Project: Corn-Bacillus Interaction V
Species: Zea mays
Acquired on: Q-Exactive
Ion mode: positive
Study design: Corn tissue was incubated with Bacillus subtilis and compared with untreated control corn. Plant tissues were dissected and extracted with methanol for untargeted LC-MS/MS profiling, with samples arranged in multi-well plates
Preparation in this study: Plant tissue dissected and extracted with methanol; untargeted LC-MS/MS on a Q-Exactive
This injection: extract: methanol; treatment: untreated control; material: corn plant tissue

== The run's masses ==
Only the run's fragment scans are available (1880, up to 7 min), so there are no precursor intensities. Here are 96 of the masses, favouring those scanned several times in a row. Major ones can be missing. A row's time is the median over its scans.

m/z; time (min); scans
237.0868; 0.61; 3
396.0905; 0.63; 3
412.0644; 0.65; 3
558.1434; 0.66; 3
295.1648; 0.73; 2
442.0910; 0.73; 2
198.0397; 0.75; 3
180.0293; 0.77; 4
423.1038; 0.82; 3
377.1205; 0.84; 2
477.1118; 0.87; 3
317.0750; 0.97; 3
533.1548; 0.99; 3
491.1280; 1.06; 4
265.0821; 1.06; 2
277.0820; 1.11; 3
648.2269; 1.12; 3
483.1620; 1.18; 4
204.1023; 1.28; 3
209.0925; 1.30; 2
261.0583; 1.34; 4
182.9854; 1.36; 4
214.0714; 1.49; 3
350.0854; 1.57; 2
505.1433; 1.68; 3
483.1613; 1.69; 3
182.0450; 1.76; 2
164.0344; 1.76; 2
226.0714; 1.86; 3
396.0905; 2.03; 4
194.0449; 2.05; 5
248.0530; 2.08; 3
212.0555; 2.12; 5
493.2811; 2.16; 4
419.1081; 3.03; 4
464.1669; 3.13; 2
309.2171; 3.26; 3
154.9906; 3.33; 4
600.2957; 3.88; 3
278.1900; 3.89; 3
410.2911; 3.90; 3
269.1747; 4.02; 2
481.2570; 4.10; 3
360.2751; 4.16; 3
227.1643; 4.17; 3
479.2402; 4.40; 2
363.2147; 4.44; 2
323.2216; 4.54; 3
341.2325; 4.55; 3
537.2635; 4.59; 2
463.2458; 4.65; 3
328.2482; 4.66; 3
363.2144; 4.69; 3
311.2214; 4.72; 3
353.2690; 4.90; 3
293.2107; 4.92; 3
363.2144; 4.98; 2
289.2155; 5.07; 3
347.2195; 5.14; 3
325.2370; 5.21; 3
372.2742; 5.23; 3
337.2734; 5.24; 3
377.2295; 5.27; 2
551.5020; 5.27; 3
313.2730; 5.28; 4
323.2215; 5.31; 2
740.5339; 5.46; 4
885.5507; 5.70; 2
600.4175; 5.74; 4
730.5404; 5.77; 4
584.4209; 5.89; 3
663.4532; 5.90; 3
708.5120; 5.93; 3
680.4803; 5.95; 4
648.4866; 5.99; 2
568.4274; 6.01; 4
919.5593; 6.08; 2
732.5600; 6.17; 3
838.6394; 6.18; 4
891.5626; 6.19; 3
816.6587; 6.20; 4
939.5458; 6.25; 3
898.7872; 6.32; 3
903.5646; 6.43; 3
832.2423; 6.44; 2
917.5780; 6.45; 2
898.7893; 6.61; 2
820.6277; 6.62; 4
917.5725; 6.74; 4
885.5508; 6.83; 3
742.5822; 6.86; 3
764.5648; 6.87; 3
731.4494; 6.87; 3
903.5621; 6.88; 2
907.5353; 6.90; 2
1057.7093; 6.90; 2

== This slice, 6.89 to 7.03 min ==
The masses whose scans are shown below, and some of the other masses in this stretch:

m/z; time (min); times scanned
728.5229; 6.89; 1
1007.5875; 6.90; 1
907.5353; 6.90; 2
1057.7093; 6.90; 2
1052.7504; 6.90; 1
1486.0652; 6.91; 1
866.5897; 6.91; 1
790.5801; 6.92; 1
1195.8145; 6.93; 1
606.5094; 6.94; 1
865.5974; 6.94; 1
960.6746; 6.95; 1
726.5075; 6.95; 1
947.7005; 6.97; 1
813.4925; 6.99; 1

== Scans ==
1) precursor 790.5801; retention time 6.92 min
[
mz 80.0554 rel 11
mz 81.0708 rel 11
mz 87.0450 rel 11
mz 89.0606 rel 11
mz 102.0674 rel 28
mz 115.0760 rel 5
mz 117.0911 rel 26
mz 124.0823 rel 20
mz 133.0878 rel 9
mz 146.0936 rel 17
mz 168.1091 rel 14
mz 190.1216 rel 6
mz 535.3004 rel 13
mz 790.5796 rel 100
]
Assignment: A weak lead: HexCer 38:3;O3, C44H81NO9, [M+Na]+. This ion alone may not settle the call. Confidence 0.70.
Assigned peaks:
- 81.0708 C6H9+
- 87.0450 C4H7O2+
- 115.0760 C6H11O2+
- 117.0911 C6H13O2+
- 146.0936 C8H13NNa+
- 190.1216 C12H16NO+
- 790.5796 C44H81NNaO9+ (precursor)

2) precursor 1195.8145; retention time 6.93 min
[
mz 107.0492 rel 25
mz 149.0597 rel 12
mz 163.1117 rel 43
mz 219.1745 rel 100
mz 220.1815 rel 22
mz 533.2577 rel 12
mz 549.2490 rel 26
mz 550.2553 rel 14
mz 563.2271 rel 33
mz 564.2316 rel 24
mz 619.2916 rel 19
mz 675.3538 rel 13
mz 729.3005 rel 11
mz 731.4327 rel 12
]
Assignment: [M+NH4]+ of C73H108O12; best candidate, uncertain: Antioxidant 1010, CC(C)(C)c1cc(CCC(=O)OCC(COC(=O)CCc2cc(C(C)(C)C)c(O)c(C(C)(C)C)c2)(COC(=O)CCc2cc(C(C)(C)C)c(O)c(C(C)(C)C)c2)COC(=O)CCc2cc(C(C)(C)C)c(O)c(C(C)(C)C)c2)cc(C(C)(C)C)c1O. The selected precursor is its M+1 isotope peak. Confidence 0.61.

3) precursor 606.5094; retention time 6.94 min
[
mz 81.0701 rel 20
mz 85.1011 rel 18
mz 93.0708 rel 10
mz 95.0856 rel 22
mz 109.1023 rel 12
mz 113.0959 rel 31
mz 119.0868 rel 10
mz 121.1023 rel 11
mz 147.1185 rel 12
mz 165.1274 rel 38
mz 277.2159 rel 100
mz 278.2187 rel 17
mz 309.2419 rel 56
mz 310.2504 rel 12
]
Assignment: Likely formula C37H64O5 ([M+NH4]+, ion C37H68NO5+). Confidence 0.79.
Assigned peaks:
- 81.0701 C6H9+
- 85.1011 C6H13+
- 93.0708 C7H9+
- 95.0856 C7H11+
- 113.0959 C7H13O+
- 165.1274 C11H17O+
- 277.2159 C18H29O2+
- 309.2419 C19H33O3+

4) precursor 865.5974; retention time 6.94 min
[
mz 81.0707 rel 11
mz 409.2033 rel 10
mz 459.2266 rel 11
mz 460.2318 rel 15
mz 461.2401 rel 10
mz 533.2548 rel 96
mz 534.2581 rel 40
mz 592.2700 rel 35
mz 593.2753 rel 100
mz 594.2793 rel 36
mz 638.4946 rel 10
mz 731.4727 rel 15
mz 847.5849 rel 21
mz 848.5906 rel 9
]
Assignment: Losses from the precursor: H2O to 847.5849. By mass alone: 81.0707 C6H9+. Formula: undetermined. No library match.

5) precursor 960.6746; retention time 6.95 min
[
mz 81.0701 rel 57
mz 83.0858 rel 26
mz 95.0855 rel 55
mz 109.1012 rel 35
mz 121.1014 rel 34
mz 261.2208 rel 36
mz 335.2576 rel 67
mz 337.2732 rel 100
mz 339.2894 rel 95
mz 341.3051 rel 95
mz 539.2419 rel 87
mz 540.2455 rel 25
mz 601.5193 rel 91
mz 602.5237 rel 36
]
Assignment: By mass alone: 121.1014 C9H13+, 109.1012 C8H13+, 95.0855 C7H11+, 83.0858 C6H11+, 81.0701 C6H9+. Formula: undetermined. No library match.

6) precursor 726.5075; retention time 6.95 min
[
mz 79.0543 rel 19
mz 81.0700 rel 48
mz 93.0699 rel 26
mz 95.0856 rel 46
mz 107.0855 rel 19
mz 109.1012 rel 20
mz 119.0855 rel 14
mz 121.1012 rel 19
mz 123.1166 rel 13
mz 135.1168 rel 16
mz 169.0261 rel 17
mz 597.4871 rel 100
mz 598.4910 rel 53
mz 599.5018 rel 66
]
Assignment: [M+NH4]+ of C40H69O8P; a weak lead is CCC=CCC=CCC=CCCCCCCCC(=O)OC(COC(=O)CCCCCCCC=CCC=CCCCCC)COP(=O)(O)OC or something close to it. Confidence 0.64.
Assigned peaks:
- 79.0543 C6H7+
- 81.0700 C6H9+
- 93.0699 C7H9+
- 95.0856 C7H11+
- 107.0855 C8H11+
- 109.1012 C8H13+
- 119.0855 C9H11+
- 121.1012 C9H13+
- 123.1166 C9H15+
- 135.1168 C10H15+
- 169.0261 C4H10O5P+
- 599.5018 C39H67O4+ (loss of CH6NO4P)

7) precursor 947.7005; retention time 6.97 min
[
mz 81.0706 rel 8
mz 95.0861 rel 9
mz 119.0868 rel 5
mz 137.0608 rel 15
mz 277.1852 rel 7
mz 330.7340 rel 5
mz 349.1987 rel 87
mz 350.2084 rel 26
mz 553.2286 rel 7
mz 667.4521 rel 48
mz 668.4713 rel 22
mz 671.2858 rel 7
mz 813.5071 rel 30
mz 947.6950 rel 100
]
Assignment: By mass alone: 137.0608 C8H9O2+, 95.0861 C7H11+, 81.0706 C6H9+. Formula: undetermined. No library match.

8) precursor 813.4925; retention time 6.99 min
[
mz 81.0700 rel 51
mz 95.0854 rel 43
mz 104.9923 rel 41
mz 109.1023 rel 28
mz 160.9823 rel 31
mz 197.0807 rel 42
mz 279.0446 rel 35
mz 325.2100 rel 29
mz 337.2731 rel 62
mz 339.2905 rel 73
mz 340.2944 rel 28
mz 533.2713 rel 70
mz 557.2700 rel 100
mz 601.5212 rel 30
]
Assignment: By mass alone: 95.0854 C7H11+, 81.0700 C6H9+. Formula: undetermined. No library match.

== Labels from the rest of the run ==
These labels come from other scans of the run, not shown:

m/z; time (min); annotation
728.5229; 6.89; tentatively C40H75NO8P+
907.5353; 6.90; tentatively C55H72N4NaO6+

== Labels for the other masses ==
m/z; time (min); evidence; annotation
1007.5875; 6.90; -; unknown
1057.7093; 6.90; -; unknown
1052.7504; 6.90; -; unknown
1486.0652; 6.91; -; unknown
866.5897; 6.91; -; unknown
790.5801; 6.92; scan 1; tentatively HexCer 38:3;O3, C44H81NO9 [M+Na]+
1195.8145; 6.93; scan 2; perhaps an isotope peak of C73H112NO12+
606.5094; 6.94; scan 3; probably C37H64O5 [M+NH4]+
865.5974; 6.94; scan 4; unknown
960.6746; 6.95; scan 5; unknown
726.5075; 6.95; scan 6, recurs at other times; tentatively CCC=CCC=CCC=CCCCCCCCC(=O)OC(COC(=O)CCCCCCCC=CCC=CCCCCC)COP(=O)(O)OC or an isomer, C40H69O8P [M+NH4]+ (perhaps background, or a peak's tail)
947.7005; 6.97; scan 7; unknown
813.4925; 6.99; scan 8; unknown